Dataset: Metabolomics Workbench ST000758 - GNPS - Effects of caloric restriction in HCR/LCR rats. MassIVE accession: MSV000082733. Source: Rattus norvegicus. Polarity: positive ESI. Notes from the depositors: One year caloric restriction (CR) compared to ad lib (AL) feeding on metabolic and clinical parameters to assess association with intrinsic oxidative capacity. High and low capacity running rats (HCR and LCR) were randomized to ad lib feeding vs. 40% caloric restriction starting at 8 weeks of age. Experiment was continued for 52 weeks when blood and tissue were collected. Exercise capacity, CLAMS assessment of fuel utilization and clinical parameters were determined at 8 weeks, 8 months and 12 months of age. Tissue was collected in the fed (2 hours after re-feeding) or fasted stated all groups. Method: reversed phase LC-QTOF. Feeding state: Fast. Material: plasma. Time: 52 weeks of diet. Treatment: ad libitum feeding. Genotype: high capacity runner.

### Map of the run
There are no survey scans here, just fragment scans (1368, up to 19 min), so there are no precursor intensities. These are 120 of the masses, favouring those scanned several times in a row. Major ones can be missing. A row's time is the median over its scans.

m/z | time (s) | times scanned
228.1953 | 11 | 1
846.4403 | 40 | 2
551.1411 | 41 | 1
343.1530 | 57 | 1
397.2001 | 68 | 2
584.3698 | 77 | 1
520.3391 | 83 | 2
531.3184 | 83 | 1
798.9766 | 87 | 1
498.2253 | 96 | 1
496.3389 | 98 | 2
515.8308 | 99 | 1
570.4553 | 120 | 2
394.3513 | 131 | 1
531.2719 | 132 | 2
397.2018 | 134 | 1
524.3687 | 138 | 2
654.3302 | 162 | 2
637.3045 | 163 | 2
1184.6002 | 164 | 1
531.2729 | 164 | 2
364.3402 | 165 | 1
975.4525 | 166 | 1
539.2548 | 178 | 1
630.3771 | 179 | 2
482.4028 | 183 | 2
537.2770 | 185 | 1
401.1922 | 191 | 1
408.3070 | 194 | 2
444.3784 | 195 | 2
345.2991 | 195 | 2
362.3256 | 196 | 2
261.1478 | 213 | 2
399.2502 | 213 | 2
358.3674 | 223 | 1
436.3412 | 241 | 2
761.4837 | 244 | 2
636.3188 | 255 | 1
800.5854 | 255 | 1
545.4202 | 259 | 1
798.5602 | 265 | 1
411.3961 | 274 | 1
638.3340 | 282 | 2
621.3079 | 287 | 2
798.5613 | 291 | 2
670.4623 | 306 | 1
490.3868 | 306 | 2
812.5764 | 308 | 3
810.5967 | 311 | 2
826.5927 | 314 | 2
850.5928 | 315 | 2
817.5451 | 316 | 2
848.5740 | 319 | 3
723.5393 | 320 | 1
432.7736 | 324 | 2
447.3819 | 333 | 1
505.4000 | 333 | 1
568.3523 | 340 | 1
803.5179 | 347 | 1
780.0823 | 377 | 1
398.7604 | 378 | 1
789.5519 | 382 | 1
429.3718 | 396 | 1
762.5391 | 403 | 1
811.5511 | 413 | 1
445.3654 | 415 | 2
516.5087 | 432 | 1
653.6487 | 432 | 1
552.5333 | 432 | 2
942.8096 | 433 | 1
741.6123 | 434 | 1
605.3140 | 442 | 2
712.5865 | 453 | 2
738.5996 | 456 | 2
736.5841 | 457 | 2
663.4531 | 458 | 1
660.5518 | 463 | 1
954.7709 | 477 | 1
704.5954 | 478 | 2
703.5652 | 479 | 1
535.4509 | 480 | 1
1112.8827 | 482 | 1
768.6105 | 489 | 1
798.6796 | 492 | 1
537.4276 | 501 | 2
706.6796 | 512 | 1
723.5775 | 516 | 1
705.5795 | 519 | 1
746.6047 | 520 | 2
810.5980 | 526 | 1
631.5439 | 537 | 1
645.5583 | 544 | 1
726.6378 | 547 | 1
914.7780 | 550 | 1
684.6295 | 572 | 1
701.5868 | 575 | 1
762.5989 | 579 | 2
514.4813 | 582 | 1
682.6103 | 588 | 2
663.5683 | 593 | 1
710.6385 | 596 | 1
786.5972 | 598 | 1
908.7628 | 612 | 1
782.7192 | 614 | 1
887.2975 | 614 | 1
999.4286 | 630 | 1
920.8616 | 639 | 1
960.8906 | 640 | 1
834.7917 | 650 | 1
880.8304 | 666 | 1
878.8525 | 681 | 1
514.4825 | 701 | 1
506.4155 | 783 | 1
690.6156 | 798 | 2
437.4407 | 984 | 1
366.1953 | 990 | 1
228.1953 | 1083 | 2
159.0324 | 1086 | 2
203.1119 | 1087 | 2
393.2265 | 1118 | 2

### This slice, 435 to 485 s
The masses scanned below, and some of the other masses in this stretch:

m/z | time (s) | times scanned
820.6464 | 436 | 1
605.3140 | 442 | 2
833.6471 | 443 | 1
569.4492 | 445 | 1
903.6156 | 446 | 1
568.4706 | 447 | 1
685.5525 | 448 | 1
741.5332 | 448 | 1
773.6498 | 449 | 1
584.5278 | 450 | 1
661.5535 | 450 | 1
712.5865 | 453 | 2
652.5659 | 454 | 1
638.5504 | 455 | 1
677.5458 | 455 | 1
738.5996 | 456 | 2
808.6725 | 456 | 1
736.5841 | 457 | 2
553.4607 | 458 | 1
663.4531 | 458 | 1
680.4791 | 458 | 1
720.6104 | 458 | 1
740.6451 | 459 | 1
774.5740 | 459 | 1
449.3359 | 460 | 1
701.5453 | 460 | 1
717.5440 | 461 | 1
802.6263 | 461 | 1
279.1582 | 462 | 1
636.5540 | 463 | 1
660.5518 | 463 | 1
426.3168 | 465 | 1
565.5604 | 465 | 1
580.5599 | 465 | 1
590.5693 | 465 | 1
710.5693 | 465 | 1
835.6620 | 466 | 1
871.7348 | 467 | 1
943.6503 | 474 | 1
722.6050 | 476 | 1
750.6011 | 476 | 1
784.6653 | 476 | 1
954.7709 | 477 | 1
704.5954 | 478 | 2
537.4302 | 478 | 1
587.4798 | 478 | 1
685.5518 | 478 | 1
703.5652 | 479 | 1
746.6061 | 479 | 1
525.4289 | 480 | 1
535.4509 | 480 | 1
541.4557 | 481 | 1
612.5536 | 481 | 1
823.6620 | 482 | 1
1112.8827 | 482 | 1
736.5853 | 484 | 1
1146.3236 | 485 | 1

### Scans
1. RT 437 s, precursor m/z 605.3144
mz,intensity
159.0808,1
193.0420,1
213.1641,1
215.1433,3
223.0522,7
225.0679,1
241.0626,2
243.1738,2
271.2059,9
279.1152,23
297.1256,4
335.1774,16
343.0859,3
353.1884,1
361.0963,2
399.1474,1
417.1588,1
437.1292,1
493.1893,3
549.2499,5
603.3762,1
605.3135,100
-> Level 3: C33H50O6P2 | [M+H]+ | Bis (2,4-di-tert-butylphenyl) pentaerythritol diphosphite or isomer | CC(C)(C)c1ccc(OP2OCC3(CO2)COP(Oc2ccc(C(C)(C)C)cc2C(C)(C)C)OC3)c(C(C)(C)C)c1.
Peaks:
  159.0808: C11H11O+
  213.1641: C16H21+
  215.1433: C15H19O+
  223.0522: C11H12O3P+
  243.1738: C17H23O+
  271.2059: C19H27O+
  279.1152: C15H20O3P+
  605.3135: C33H51O6P2+ (precursor)

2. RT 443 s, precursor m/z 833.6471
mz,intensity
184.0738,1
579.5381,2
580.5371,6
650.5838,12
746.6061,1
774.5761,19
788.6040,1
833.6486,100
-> Lipid SM 42:3;O2 (C47H91N2O6P, [M+Na]+); chains and positions are not fixed.
Peaks:
  774.5761: C44H82NNaO6P+ loss of C3H9N
  833.6486: C47H91N2NaO6P+ (precursor)

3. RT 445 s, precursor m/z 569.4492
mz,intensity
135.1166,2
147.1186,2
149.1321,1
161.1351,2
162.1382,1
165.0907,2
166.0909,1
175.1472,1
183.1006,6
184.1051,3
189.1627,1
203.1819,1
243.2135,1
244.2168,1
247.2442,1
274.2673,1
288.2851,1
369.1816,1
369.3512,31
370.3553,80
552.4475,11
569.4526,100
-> Tentative composition C35H62NaO4+. This ion alone may not settle the call.
Peaks:
  183.1006: C8H16NaO3+
  569.4526: C35H62NaO4+ (precursor)

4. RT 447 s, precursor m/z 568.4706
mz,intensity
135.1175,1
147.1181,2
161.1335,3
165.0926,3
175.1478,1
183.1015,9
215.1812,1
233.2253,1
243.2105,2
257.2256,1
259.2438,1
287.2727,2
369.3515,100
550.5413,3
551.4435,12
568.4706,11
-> Tentative composition C37H62NO3+.
Peaks:
  183.1015: C10H15O3+
  369.3515: C27H45+
  551.4435: C37H59O3+ loss of NH3
  568.4706: C37H62NO3+ (precursor)

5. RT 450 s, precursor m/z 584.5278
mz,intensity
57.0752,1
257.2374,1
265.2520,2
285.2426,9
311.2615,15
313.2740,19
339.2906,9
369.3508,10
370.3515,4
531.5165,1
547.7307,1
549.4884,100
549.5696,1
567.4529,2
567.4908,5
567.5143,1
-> Ion C35H70NO5+, likely [M+NH4]+ of C35H66O5; structure open. Likely class: Glycerolipids.
Peaks:
  285.2426: C17H33O3+
  311.2615: C22H33N+•
  313.2740: C19H37O3+
  339.2906: C21H39O3+
  549.4884: C35H65O4+ loss of H2O + NH3

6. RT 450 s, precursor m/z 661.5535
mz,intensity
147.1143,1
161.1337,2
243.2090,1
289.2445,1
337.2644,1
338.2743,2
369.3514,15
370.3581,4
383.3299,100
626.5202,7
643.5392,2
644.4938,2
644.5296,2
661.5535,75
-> Tentative composition C45H73O3+. This ion alone may not settle the call.
Peaks:
  369.3514: C27H45+
  383.3299: C27H43O+
  661.5535: C45H73O3+ (precursor)

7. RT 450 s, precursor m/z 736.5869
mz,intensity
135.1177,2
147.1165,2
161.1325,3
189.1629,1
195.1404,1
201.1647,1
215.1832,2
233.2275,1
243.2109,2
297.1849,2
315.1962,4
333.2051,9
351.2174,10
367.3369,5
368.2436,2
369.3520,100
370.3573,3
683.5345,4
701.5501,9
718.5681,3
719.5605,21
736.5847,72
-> Ion C47H78NO5+, likely [M+NH4]+ of C47H74O5; structure open. Likely class: Steroids and steroid derivatives.
Peaks:
  333.2051: C20H29O4+
  351.2174: C20H31O5+
  367.3369: C27H43+
  369.3520: C27H45+
  701.5501: C47H73O4+ loss of H2O + NH3
  719.5605: C47H75O5+ loss of NH3
  736.5847: C47H78NO5+ (precursor)

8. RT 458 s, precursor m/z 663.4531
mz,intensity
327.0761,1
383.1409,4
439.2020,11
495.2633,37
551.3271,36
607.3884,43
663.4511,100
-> Tris(2,4-di-tert-butylphenyl)phosphate, C42H63O4P, [M+H]+, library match (level 2). SMILES CC(C)(C)c1ccc(OP(=O)(Oc2ccc(C(C)(C)C)cc2C(C)(C)C)Oc2ccc(C(C)(C)C)cc2C(C)(C)C)c(C(C)(C)C)c1 A positional isomer or stereoisomer could give the same spectrum. (Organic acids and derivatives / Organic phosphoric acids and derivatives).
Peaks:
  383.1409: C22H24O4P+
  439.2020: C26H32O4P+
  551.3271: C34H48O4P+
  607.3884: C38H56O4P+ loss of C4H8
  663.4511: C42H64O4P+ (precursor)

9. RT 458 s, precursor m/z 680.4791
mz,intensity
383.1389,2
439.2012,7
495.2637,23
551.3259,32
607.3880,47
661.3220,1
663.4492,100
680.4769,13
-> Elutes with scan 8, and the two masses fit one molecule, C42H63O4P, as [M+H]+ there and [M+NH4]+ here. The ion is then C42H67NO4P+.

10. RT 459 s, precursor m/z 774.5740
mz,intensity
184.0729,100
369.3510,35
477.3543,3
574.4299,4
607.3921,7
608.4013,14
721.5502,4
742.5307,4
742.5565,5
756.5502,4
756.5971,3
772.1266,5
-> Tentative composition C46H81NO6P+.
Peaks:
  184.0729: C5H15NO4P+
  369.3510: C27H45+
  721.5502: C43H78O6P+ loss of C3H3N
  742.5565: C45H77NO5P+ loss of CH4O

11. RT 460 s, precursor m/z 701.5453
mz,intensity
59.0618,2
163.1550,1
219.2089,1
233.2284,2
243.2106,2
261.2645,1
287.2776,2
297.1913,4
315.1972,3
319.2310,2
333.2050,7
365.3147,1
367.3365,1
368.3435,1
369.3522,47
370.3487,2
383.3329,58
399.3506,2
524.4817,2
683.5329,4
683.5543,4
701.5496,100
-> Elutes with scan 7, and together they fit one molecule, C47H74O5, as [M+NH4]+ there and [M+H-H2O]+ here. That would make the ion C47H73O4+.
Peaks:
  315.1972: C20H27O3+
  333.2050: C20H29O4+
  369.3522: C27H45+
  383.3329: C27H43O+
  701.5496: C47H73O4+ (precursor)

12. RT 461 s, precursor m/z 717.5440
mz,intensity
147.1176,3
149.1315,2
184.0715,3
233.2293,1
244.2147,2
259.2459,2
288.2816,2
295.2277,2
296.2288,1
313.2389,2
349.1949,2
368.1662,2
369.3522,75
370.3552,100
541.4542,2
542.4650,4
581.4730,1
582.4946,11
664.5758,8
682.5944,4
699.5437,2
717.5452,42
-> Tentative composition C45H74NaO5+. This ion alone may not settle the call.

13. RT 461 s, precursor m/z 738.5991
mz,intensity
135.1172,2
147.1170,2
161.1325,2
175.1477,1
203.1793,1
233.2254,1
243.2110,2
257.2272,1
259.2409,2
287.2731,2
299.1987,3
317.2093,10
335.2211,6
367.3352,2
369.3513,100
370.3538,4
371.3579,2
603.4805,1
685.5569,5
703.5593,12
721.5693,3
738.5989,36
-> Tentatively CCCCCC(O)C=CC1C(O)CC(=O)C1CC=CCCCC(=O)OC1CCC2(C)C(=CCC3C2CCC2(C)C(C(C)CCCC(C)C)CCC32)C1 or a related isomer (C47H76O5, [M+NH4]+).
Peaks:
  335.2211: C20H31O4+
  369.3513: C27H45+
  685.5569: C47H73O3+ loss of 2 H2O + NH3
  738.5989: C47H80NO5+ (precursor)
Structure candidates for C47H76O5 [M+NH4]+, most likely first:
  CCCCCC(O)C=CC1C(O)CC(=O)C1CC=CCCCC(=O)OC1CCC2(C)C(=CCC3C2CCC2(C)C(C(C)CCCC(C)C)CCC32)C1 0.30
  something else 0.70

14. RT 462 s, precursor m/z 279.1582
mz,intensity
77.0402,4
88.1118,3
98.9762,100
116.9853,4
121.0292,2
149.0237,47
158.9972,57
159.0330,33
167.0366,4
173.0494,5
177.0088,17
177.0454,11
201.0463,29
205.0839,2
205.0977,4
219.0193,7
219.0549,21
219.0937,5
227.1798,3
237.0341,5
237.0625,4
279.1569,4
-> Reads as calcium adduct ion (CaC10H27N2O4+).

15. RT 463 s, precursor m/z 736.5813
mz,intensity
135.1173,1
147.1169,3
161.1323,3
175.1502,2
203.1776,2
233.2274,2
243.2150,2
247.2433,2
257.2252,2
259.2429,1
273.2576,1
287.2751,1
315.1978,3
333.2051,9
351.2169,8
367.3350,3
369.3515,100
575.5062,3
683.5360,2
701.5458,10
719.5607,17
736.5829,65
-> Losses from the precursor: NH3 to 719.5607, H2O + NH3 to 701.5458. Formula candidates: C40H83NO8P+ 0.47.

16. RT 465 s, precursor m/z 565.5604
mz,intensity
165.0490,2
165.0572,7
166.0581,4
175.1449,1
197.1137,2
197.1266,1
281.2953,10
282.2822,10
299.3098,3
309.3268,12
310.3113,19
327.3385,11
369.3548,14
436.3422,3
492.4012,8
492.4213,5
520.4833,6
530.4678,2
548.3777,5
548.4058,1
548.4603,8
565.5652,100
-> Ion formula C36H73N2O2+; adduct and structure open. This scan alone may not settle the call.

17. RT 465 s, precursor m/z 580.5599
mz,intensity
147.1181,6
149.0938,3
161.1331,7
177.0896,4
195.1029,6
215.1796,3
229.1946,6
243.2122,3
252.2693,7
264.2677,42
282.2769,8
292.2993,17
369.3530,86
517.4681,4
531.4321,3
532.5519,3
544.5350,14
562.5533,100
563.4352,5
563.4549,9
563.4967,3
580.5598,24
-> A weak lead: Cer 37:1;O2, C37H73NO3, [M+H]+.
Peaks:
  147.1181: C11H15+
  161.1331: C12H17+
  229.1946: C17H25+
  252.2693: C17H34N+
  264.2677: C18H34N+
  292.2993: C20H38N+
  562.5533: C37H72NO2+ loss of H2O

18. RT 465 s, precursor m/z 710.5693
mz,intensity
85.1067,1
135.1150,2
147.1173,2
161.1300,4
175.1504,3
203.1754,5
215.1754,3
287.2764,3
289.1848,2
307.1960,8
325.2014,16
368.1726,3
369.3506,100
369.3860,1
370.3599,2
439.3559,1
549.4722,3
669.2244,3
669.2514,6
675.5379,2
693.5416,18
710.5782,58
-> Tentative composition C45H76NO5+.
Peaks:
  325.2014: C18H29O5+
  369.3506: C27H45+
  710.5782: C45H76NO5+ (precursor)

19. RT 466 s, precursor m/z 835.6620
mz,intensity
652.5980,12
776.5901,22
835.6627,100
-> Lipid SM 42:2;O2 (C47H93N2O6P, [M+Na]+); chains and positions are not fixed.
Peaks:
  776.5901: C44H84NNaO6P+ loss of C3H9N
  835.6627: C47H93N2NaO6P+ (precursor)

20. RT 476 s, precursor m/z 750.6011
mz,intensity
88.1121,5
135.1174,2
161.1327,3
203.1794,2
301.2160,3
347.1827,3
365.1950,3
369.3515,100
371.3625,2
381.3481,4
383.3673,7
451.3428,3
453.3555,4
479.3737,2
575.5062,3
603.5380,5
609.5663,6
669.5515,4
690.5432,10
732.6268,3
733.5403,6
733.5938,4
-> Formula candidates: C48H80NO5+ 0.51. Under C48H80NO5+: fragments: 690.5432 C45H72NO4+, 609.5663 C42H73O2+, 603.5380 C39H71O4+, 383.3673 C28H47+, 369.3515 C27H45+.

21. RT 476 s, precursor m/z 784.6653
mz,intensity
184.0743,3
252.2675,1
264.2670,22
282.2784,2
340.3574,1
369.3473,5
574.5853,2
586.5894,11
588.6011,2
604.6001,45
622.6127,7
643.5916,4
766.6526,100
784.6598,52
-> Level 3: C46H89NO8 | [M+H]+ | HexCer 18:1;O2/22:0 or isomer. Belongs to hexosylceramide.
Peaks:
  252.2675: C17H34N+
  282.2784: C18H36NO+
  586.5894: C40H76NO+
  604.6001: C40H78NO2+
  766.6526: C46H88NO7+ loss of H2O
  784.6598: C46H90NO8+ (precursor)

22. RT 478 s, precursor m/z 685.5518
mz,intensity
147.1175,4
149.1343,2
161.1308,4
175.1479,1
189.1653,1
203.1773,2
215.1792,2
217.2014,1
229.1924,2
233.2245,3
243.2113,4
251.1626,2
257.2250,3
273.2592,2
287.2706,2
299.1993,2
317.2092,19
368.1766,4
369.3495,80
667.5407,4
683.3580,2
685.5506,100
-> Formula candidates: C45H74NaO3+ 0.14.

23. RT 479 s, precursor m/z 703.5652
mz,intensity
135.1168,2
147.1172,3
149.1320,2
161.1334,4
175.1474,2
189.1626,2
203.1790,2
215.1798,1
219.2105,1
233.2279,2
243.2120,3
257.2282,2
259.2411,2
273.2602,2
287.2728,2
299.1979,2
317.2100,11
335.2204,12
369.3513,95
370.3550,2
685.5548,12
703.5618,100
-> Losses from the precursor: H2O to 685.5548. Formula candidates: C47H75O4+ 0.90. The first would be C47H74O4 as [M+H]+. Under C47H75O4+: assigned product ions: 685.5548 C47H73O3+, 369.3513 C27H45+, 335.2204 C20H31O4+, 317.2100 C20H29O3+.

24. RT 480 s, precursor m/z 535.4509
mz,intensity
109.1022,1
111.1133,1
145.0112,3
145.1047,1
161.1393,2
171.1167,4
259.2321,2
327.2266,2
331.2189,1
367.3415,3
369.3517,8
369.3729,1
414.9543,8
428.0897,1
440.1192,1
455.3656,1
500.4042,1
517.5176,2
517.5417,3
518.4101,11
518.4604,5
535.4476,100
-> By mass alone: 161.1393 C6H17N4O+, 109.1022 C8H13+.

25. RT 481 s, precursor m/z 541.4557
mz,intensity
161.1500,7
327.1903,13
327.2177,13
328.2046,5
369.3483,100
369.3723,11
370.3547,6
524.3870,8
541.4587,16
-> Tentative composition C36H61O3+. This scan alone may not settle the call.

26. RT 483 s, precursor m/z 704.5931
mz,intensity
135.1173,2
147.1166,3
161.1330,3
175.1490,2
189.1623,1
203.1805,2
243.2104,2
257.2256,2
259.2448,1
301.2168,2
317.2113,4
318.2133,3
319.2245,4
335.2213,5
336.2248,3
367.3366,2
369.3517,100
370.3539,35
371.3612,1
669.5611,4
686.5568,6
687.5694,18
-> Tentative composition C47H78NO3+.
Peaks:
  369.3517: C27H45+
  687.5694: C47H75O3+ loss of NH3

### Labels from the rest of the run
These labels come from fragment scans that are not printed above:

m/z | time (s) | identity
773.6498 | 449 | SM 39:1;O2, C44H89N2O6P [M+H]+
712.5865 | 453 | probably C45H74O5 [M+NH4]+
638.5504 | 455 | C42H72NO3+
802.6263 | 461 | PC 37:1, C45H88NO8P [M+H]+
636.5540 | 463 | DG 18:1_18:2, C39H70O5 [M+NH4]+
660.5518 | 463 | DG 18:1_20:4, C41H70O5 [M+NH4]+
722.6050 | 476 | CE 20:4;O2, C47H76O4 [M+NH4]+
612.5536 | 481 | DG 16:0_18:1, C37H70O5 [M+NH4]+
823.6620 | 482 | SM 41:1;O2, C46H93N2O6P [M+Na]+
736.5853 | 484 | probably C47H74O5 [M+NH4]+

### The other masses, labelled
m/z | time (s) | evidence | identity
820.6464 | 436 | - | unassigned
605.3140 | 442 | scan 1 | tentatively Bis (2,4-di-tert-butylphenyl) pentaerythritol diphosphite or an isomer, C33H50O6P2 [M+H]+, usually a lab contaminant
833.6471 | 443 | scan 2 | SM 42:3;O2, C47H91N2O6P [M+Na]+
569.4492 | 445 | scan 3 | tentatively C35H62NaO4+
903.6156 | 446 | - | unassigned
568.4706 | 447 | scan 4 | tentatively C37H62NO3+
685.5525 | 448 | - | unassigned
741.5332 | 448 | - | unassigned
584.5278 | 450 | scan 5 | probably C35H66O5 [M+NH4]+
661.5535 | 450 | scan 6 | tentatively C45H73O3+
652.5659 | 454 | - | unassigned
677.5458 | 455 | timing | probably [M+H-H2O]+ of the molecule that gives 712.5865 (C45H74O5)
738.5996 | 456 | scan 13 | tentatively CCCCCC(O)C=CC1C(O)CC(=O)C1CC=CCCCC(=O)OC1CCC2(C)C(=CCC3C2CCC2(C)C(C(C)CCCC(C)C)CCC32)C1 or an isomer, C47H76O5 [M+NH4]+
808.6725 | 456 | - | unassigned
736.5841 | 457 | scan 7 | probably C47H74O5 [M+NH4]+
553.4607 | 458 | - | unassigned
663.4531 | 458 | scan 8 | putatively Tris(2,4-di-tert-butylphenyl)phosphate, C42H63O4P [M+H]+, usually a lab contaminant
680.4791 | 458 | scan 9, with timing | probably [M+NH4]+ of the molecule that gives 663.4531 (putatively Tris(2,4-di-tert-butylphenyl)phosphate), usually a lab contaminant
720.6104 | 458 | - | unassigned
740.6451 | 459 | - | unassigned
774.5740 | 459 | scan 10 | tentatively C46H81NO6P+
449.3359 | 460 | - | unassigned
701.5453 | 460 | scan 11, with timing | probably [M+H-H2O]+ of the molecule that gives 736.5841 (C47H74O5)
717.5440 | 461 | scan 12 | tentatively C45H74NaO5+
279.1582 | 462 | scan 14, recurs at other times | probably a calcium adduct ion (perhaps background, or a peak's tail)
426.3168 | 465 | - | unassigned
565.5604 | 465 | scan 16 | probably C36H73N2O2+
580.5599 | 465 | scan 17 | tentatively Cer 37:1;O2, C37H73NO3 [M+H]+
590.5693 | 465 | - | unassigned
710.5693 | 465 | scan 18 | tentatively C45H76NO5+
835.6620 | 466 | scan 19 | SM 42:2;O2, C47H93N2O6P [M+Na]+
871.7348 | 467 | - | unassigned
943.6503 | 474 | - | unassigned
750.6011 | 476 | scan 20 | unassigned
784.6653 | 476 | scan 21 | tentatively HexCer 18:1;O2/22:0 or an isomer, C46H89NO8 [M+H]+
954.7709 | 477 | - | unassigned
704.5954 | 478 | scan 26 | tentatively C47H78NO3+
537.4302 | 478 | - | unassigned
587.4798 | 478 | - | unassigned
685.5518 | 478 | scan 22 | unassigned
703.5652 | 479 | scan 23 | unassigned
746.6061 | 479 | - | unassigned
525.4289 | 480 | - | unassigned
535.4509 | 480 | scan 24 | unassigned
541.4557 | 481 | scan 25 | tentatively C36H61O3+
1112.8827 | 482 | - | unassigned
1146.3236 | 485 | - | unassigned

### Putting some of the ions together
- At 453 s, 2 masses probably come from one molecule, C45H74O5: 712.5865 [M+NH4]+ and 677.5458 [M+H-H2O]+.
- At 457 s, 2 masses probably come from one molecule, C47H74O5: 736.5841 [M+NH4]+ and 701.5453 [M+H-H2O]+.
- At 458 s, 2 masses probably come from one molecule, putatively Tris(2,4-di-tert-butylphenyl)phosphate (C42H63O4P), usually a lab contaminant: 663.4531 [M+H]+ and 680.4791 [M+NH4]+.